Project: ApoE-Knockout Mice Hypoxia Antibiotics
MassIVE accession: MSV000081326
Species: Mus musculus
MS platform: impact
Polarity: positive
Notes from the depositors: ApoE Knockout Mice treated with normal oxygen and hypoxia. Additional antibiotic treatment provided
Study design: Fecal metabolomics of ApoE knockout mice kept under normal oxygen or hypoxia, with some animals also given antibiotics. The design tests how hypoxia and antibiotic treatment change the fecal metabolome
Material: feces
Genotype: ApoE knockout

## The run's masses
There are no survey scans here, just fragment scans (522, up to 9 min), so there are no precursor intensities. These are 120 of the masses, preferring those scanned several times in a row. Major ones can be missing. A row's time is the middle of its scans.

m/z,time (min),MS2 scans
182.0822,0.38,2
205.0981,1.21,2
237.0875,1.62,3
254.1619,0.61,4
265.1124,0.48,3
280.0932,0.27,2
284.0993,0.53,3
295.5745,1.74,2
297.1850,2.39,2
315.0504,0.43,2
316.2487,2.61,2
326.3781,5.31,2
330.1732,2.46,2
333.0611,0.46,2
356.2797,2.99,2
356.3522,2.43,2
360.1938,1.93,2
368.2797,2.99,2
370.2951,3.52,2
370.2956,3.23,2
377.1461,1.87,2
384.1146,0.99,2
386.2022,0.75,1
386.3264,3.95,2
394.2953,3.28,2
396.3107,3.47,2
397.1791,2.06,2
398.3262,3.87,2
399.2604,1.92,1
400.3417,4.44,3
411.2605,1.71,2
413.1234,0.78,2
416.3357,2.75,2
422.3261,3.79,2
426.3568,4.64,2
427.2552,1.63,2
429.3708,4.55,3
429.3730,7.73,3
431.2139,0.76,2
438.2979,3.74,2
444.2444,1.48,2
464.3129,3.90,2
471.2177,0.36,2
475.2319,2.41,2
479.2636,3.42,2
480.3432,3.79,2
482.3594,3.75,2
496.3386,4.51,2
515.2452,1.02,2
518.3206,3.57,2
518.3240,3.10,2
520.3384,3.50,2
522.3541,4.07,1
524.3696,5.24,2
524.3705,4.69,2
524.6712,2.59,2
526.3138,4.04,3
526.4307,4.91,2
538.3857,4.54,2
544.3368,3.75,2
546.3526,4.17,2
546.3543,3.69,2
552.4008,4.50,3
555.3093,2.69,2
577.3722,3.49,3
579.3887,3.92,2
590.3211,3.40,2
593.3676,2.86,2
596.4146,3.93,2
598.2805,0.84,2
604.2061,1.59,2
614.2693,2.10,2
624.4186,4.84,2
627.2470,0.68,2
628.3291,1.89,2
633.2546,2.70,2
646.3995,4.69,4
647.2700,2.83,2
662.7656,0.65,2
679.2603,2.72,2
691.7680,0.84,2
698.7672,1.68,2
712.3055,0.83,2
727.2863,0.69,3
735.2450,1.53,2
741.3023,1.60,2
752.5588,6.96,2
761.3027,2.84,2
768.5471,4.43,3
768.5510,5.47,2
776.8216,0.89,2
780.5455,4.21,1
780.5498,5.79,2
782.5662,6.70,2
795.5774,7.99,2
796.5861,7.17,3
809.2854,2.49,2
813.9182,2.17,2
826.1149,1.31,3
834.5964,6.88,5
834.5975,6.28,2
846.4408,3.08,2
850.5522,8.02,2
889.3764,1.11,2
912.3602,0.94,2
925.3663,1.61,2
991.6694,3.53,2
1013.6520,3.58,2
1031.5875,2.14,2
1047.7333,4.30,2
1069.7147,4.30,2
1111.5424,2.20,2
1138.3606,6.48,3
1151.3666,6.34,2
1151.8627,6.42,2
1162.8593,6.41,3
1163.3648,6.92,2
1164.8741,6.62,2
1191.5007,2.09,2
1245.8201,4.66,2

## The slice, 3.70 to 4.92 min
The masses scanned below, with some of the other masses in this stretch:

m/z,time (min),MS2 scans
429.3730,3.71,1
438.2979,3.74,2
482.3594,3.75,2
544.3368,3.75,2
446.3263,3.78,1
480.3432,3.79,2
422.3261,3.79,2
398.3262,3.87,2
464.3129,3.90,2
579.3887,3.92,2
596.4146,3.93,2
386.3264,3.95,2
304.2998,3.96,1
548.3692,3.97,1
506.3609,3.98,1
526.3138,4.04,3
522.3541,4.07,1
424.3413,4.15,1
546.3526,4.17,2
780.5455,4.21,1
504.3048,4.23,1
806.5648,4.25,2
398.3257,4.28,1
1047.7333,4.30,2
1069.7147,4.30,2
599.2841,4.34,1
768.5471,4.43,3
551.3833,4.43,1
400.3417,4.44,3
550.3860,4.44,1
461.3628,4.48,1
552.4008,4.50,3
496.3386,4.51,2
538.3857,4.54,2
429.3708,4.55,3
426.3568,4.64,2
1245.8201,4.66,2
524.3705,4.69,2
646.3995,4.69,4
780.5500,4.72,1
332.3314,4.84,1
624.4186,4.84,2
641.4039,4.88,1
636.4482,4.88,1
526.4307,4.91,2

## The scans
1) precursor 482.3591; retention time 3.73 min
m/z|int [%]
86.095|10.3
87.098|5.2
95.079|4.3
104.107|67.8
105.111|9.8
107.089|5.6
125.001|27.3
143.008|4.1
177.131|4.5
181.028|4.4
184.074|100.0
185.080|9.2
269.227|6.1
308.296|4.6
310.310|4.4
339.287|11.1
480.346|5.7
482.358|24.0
Best ion formula, uncertain: C24H53NO6P+. This ion alone may not settle the call. Confidence 0.76.
Assigned peaks: m/z 104.107 C5H14NO+; m/z 125.001 C2H6O4P+; m/z 181.028 C5H10O5P+; m/z 184.074 C5H15NO4P+; m/z 310.310 C20H40NO+; m/z 482.358 precursor

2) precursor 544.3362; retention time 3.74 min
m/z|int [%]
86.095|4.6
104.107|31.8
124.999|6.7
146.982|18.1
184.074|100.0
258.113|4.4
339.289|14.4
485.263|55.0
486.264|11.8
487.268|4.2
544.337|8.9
The ion is C26H52NNaO7P+. Confidence 0.95. Class: Glycerophospholipids.
Assigned peaks: m/z 104.107 C5H14NO+; m/z 146.982 C2H5NaO4P+; m/z 485.263 C23H43NaO7P+ loss of C3H9N; m/z 544.337 precursor

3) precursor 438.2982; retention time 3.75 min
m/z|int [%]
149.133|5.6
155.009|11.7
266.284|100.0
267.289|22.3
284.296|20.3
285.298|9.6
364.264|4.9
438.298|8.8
Likely formula C21H44NO6P ([M+H]+, ion C21H45NO6P+). Confidence 0.93. Class: Glycerophospholipids.
Assigned peaks: m/z 149.133 C11H17+; m/z 266.284 C18H36N+ loss of C3H9O6P; m/z 284.296 C18H38NO+ loss of C3H7O5P; m/z 364.264 C18H39NO4P+ loss of C3H6O2; m/z 438.298 precursor

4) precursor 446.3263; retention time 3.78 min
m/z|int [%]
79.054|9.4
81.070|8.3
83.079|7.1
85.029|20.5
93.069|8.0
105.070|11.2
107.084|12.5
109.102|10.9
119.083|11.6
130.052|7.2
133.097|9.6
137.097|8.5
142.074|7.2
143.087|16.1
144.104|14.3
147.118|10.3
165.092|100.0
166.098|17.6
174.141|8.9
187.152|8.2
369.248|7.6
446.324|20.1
The ion is C27H44NO4+. Confidence 0.95.
Assigned peaks: m/z 79.054 C6H7+; m/z 81.070 C6H9+; m/z 85.029 C4H5O2+; m/z 93.069 C7H9+; m/z 105.070 C8H9+; m/z 109.102 C8H13+; m/z 137.097 C9H13O+; m/z 147.118 C11H15+; m/z 165.092 C10H13O2+; m/z 446.324 precursor

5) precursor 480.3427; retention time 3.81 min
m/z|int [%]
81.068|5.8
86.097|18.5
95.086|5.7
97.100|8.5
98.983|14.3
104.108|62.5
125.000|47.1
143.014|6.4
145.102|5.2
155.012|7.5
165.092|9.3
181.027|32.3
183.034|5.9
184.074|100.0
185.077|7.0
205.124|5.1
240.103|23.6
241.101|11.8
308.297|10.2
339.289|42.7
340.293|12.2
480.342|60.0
Level 3: C24H50NO6P | [M+H]+ | LPC O-16:1 or isomer. Belongs to ether lysophosphatidylcholine.
Assigned peaks: m/z 86.097 C5H12N+; m/z 95.086 C7H11+; m/z 104.108 C5H14NO+; m/z 125.000 C2H6O4P+; m/z 181.027 C5H10O5P+; m/z 184.074 C5H15NO4P+; m/z 308.297 C20H38NO+; m/z 339.289 C21H39O3+; m/z 480.342 precursor

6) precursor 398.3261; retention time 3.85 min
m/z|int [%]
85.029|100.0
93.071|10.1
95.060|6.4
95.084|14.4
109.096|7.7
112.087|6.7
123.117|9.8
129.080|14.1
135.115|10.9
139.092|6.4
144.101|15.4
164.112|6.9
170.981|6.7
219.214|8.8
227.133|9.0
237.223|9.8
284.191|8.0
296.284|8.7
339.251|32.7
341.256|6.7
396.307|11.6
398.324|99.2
Low-mass fragments fit 123.117 C9H15+, 93.071 C7H9+, 85.029 C4H5O2+. Formula: undetermined. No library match.

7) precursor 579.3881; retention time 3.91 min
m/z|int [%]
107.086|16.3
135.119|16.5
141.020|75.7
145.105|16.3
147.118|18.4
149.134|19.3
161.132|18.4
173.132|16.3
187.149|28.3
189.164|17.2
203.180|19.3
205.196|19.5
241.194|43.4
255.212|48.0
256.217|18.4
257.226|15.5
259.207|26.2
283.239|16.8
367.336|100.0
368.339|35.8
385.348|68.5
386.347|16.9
The ion is C33H55O8+. Confidence 0.99. Class: Steroids and steroid derivatives.
Assigned peaks: m/z 107.086 C8H11+; m/z 147.118 C11H15+; m/z 161.132 C12H17+; m/z 173.132 C13H17+; m/z 187.149 C14H19+; m/z 189.164 C14H21+; m/z 203.180 C15H23+; m/z 205.196 C15H25+; m/z 255.212 C19H27+; m/z 257.226 C19H29+; m/z 259.207 C18H27O+; m/z 367.336 C27H43+; m/z 385.348 C27H45O+ loss of C6H10O7

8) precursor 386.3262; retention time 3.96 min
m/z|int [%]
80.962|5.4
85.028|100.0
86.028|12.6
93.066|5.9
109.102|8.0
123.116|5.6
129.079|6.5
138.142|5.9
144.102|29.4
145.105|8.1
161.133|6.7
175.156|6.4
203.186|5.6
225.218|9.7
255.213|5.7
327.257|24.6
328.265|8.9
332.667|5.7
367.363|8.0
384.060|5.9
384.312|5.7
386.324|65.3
Tentative formulas, best first: C22H44NO4+ 0.60. Top candidate: [M+H]+ of C22H43NO4. Under C22H44NO4+: fragment formulas: 255.213 C19H27+, 161.133 C12H17+, 144.102 C7H14NO2+, 123.116 C9H15+, 109.102 C8H13+, 85.028 C4H5O2+. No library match.

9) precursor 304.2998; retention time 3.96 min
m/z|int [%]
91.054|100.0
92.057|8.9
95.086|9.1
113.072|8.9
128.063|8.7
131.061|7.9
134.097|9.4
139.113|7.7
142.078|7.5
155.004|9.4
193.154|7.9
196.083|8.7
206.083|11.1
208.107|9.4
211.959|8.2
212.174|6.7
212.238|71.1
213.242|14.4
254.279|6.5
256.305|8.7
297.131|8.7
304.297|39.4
The ion is C21H38N+. Confidence 0.99. Class: Benzene and substituted derivatives.
Assigned peaks: m/z 91.054 C7H7+; m/z 95.086 C7H11+; m/z 134.097 C9H12N+ loss of C12H26; m/z 212.238 C14H30N+ loss of C7H8; m/z 304.297 precursor

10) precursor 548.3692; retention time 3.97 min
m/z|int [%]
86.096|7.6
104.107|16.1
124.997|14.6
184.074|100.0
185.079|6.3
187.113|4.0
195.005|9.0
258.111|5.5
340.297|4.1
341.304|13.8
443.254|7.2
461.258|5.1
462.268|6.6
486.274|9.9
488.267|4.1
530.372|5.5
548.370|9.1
Likely formula C28H54NO7P ([M+H]+, ion C28H55NO7P+). Confidence 0.91. Class: Glycerophospholipids.
Assigned peaks: m/z 86.096 C5H12N+; m/z 104.107 C5H14NO+; m/z 184.074 C5H15NO4P+; m/z 187.113 C13H15O+; m/z 195.005 C5H8O6P+; m/z 258.111 C8H21NO6P+; m/z 341.304 C21H41O3+; m/z 548.370 precursor

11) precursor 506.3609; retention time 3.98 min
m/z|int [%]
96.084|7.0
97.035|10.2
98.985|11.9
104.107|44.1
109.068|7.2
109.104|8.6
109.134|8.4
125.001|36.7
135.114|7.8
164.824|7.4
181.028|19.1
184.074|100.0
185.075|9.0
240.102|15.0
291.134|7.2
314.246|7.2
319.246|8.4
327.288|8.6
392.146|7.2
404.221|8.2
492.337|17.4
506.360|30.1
Likely formula C26H52NO6P ([M+H]+, ion C26H53NO6P+). Confidence 0.72. Class: Glycerophospholipids.
Assigned peaks: m/z 98.985 H4O4P+; m/z 104.107 C5H14NO+; m/z 184.074 C5H15NO4P+; m/z 506.360 precursor

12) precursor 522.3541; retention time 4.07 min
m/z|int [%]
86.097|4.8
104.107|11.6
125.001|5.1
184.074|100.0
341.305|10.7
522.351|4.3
lysophosphatidylcholine; LPC 18:1; C26H52NO7P; [M+H]+.
Assigned peaks: m/z 86.097 C5H12N+; m/z 104.107 C5H14NO+; m/z 125.001 C2H6O4P+; m/z 184.074 C5H15NO4P+; m/z 341.305 C21H41O3+ loss of C5H12NO4P; m/z 522.351 precursor

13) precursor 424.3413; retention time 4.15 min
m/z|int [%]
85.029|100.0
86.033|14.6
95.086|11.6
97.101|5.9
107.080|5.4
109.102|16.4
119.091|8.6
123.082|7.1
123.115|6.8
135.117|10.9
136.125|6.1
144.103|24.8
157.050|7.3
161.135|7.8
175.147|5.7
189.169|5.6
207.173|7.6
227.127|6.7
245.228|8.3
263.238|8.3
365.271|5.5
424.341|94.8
acylcarnitine; CAR 18:2; C25H45NO4; [M+H]+.
Assigned peaks: m/z 85.029 C4H5O2+; m/z 95.086 C7H11+; m/z 97.101 C7H13+; m/z 109.102 C8H13+; m/z 123.082 C8H11O+; m/z 135.117 C10H15+; m/z 144.103 C7H14NO2+; m/z 157.050 C7H9O4+; m/z 227.127 C12H19O4+ loss of C13H27N; m/z 245.228 C18H29+ loss of C7H17NO4; m/z 263.238 C18H31O+ loss of C7H15NO3; m/z 365.271 C22H37O4+ loss of C3H9N; m/z 424.341 precursor

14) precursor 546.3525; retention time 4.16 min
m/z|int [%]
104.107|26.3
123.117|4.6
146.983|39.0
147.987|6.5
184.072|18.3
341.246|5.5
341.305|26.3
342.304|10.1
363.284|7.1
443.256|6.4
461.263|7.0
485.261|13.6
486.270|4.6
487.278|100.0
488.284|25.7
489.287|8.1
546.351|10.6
Level 3: C26H54NO7P | [M+Na]+ | LPC 18:0 or isomer. Class: lysophosphatidylcholine.
Assigned peaks: m/z 104.107 C5H14NO+; m/z 146.983 C2H5NaO4P+; m/z 341.305 C21H41O3+; m/z 487.278 C23H45NaO7P+ loss of C3H9N; m/z 546.351 precursor

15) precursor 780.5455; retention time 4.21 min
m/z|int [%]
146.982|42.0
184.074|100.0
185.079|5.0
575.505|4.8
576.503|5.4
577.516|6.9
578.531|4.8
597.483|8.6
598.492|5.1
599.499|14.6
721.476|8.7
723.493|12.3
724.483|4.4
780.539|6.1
Best ion formula, uncertain: C42H80NNaO8P+. Confidence 0.62. Class: Glycerophospholipids.
Assigned peaks: m/z 146.982 C2H5NaO4P+; m/z 577.516 C35H70NaO4+; m/z 598.492 C33H70NNaO4P+ loss of C9H10O4; m/z 721.476 C39H71NaO8P+ loss of C3H9N; m/z 723.493 C39H73NaO8P+ loss of C3H7N

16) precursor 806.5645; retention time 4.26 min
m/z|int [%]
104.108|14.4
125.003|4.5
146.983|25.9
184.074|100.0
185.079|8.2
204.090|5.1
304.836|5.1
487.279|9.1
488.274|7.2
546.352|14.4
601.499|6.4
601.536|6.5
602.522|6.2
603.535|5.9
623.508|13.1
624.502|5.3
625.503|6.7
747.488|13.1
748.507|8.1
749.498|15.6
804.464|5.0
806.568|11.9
Likely formula C46H80NO8P ([M+H]+, ion C46H81NO8P+). Confidence 0.76. Class: Glycerophospholipids.
Assigned peaks: m/z 184.074 C5H15NO4P+; m/z 601.499 C35H70O5P+; m/z 603.535 C39H71O4+; m/z 624.502 C40H66NO4+ loss of C6H15O4P; m/z 749.498 C42H72NO8P+•; m/z 806.568 precursor

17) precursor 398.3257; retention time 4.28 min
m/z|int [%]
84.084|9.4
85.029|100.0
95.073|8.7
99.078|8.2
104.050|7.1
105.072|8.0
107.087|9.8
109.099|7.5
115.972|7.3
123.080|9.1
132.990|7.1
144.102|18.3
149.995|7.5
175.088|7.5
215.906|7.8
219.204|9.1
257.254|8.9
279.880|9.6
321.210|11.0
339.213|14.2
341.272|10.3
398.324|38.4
The ion is C23H44NO4+. Confidence 0.95. Class: Fatty Acyls.
Assigned peaks: m/z 85.029 C4H5O2+; m/z 104.050 C7H6N+; m/z 123.080 C8H11O+; m/z 144.102 C7H14NO2+; m/z 398.324 precursor

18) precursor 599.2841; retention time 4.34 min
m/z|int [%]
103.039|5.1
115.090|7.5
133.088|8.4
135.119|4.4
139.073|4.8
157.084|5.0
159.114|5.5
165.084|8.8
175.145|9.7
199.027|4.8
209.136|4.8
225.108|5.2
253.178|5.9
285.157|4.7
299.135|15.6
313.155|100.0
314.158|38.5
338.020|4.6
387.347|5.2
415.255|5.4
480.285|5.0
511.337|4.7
Best ion formula, uncertain: C34H39N4O6+. A better scan would help confirm this. Confidence 0.77.
Assigned peaks: m/z 103.039 C4H7O3+; m/z 175.145 C8H19N2O2+; m/z 225.108 C7H17N2O6+; m/z 253.178 C10H25N2O5+; m/z 285.157 C12H21N4O4+; m/z 299.135 C12H19N4O5+; m/z 313.155 C18H21N2O3+

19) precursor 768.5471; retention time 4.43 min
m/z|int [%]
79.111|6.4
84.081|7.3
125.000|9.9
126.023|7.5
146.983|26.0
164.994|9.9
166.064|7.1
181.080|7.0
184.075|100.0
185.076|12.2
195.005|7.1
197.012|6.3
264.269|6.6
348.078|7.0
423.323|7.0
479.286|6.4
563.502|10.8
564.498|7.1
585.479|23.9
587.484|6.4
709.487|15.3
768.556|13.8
Best ion formula, uncertain: C43H79NO8P+.
Assigned peaks: m/z 84.081 C5H10N+; m/z 125.000 C2H6O4P+; m/z 164.994 C4H6O5P+; m/z 166.064 C5H13NO3P+; m/z 184.075 C5H15NO4P+; m/z 195.005 C5H8O6P+; m/z 264.269 C18H34N+; m/z 423.323 C22H48O5P+; m/z 563.502 C36H67O4+; m/z 564.498 C35H66NO4+; m/z 768.556 precursor

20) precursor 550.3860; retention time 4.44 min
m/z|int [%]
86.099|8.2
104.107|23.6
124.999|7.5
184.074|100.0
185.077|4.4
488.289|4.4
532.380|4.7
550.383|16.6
Lipid LPC 20:1 (C28H56NO7P, [M+H]+); chains and positions are not fixed. Confidence 0.97.
Assigned peaks: m/z 104.107 C5H14NO+; m/z 124.999 C2H6O4P+; m/z 184.074 C5H15NO4P+; m/z 532.380 C28H55NO6P+ loss of H2O; m/z 550.383 precursor

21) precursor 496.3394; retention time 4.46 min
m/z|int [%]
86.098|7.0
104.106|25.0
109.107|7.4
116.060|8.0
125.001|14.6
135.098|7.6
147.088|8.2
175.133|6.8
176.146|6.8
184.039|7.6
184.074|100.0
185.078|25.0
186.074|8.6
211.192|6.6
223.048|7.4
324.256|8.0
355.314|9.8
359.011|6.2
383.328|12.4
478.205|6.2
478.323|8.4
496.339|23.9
The ion is C24H51NO7P+. Confidence 1.00. Class: Glycerophospholipids.
Assigned peaks: m/z 175.133 C9H19O3+; m/z 184.074 C5H15NO4P+; m/z 496.339 precursor

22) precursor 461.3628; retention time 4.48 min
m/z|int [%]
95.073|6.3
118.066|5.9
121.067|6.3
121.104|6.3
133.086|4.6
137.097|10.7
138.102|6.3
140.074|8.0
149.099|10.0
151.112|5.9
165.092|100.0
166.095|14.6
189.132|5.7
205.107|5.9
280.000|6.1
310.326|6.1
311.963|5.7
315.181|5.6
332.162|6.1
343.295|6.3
Likely formula C29H48O4 ([M+H]+, ion C29H49O4+). Confidence 0.70. Class: Prenol lipids.
Assigned peaks: m/z 137.097 C9H13O+; m/z 151.112 C10H15O+; m/z 165.092 C10H13O2+
Possible structures for C29H48O4 [M+H]+ (probability): 13'-carboxy-alpha-tocopherol, Cc1c(C)c2c(c(C)c1O)CCC(C)(CCCC(C)CCCC(C)CCCC(C)C(=O)O)O2 (0.49); something else (0.51)

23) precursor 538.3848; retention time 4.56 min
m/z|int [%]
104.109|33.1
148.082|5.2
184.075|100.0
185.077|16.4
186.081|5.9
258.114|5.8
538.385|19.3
A weak lead: LPC 19:0, C27H56NO7P, [M+H]+. Confidence 0.59.
Assigned peaks: m/z 184.075 C5H15NO4P+; m/z 538.385 precursor

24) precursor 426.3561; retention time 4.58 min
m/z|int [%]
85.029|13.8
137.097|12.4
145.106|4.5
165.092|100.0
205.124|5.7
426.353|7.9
The ion is C25H48NO4+. A better scan would help confirm this. Confidence 0.96.
Assigned peaks: m/z 85.029 C4H5O2+; m/z 137.097 C9H13O+; m/z 165.092 C10H13O2+; m/z 205.124 C13H17O2+

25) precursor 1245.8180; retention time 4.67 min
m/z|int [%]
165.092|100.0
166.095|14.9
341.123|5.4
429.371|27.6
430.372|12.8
Best ion formula, uncertain: C70H117O18+. This ion alone may not settle the call. Confidence 0.73.
Assigned peaks: m/z 165.092 C10H13O2+; m/z 341.123 C16H21O8+

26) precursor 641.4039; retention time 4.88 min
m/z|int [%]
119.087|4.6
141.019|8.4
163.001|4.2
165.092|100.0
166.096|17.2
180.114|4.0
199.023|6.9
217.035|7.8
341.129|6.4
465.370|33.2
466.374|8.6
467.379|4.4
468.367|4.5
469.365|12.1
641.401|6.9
Best ion formula, uncertain: C36H58NaO8+. A better scan would help confirm this. Confidence 0.89.
Assigned peaks: m/z 119.087 C9H11+; m/z 141.019 C6H5O4+; m/z 163.001 C6H4NaO4+; m/z 165.092 C10H13O2+; m/z 199.023 C6H8NaO6+; m/z 217.035 C8H9O7+; m/z 465.370 C30H50NaO2+ loss of C6H8O6; m/z 469.365 C29H50NaO3+ loss of C7H8O5; m/z 641.401 precursor

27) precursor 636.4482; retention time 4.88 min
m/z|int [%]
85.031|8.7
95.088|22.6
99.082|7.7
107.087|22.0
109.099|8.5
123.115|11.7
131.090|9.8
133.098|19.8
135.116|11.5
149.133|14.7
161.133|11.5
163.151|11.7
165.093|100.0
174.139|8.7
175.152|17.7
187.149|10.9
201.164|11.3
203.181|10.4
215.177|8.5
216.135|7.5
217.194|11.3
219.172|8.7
Best ion formula, uncertain: C36H62NO8+. This ion alone may not settle the call. Some main peaks are unassigned, so the spectrum may be mixed.

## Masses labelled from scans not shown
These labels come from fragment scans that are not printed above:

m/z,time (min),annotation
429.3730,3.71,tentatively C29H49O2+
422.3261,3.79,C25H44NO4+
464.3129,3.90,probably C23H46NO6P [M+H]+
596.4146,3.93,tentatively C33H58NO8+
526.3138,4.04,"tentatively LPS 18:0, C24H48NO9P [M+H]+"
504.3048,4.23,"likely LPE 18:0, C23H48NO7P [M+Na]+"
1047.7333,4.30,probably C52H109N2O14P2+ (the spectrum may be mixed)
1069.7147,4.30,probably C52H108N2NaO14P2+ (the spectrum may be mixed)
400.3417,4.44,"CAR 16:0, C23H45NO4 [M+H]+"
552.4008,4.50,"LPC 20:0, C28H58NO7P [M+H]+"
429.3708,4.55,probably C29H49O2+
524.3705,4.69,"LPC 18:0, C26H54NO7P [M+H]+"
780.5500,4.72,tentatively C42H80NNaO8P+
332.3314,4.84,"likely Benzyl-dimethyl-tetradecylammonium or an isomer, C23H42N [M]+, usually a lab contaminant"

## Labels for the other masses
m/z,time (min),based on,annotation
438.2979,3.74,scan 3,probably C21H44NO6P [M+H]+
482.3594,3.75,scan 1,tentatively C24H53NO6P+
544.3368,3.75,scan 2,C26H52NNaO7P+
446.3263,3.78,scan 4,C27H44NO4+
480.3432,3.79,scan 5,"tentatively LPC O-16:1 or an isomer, C24H50NO6P [M+H]+"
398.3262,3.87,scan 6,unknown
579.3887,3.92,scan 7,C33H55O8+
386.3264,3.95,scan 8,unknown
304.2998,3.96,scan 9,C21H38N+
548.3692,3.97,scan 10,probably C28H54NO7P [M+H]+
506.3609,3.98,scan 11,probably C26H52NO6P [M+H]+
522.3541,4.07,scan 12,"LPC 18:1, C26H52NO7P [M+H]+"
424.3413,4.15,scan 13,"CAR 18:2, C25H45NO4 [M+H]+"
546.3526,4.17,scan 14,"tentatively LPC 18:0 or an isomer, C26H54NO7P [M+Na]+"
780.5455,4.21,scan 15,tentatively C42H80NNaO8P+
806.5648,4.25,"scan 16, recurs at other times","probably C46H80NO8P [M+H]+ (perhaps background, or a peak's tail)"
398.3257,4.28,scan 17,C23H44NO4+
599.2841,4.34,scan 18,tentatively C34H39N4O6+
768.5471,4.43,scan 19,tentatively C43H79NO8P+
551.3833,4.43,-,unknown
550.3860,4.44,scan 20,"LPC 20:1, C28H56NO7P [M+H]+"
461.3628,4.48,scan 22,probably C29H48O4 [M+H]+
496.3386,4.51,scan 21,C24H51NO7P+
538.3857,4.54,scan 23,"tentatively LPC 19:0, C27H56NO7P [M+H]+"
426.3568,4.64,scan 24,probably C25H48NO4+
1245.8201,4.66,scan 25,tentatively C70H117O18+
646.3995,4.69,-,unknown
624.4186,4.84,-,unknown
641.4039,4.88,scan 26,tentatively C36H58NaO8+
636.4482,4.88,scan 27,tentatively C36H62NO8+ (the spectrum may be mixed)
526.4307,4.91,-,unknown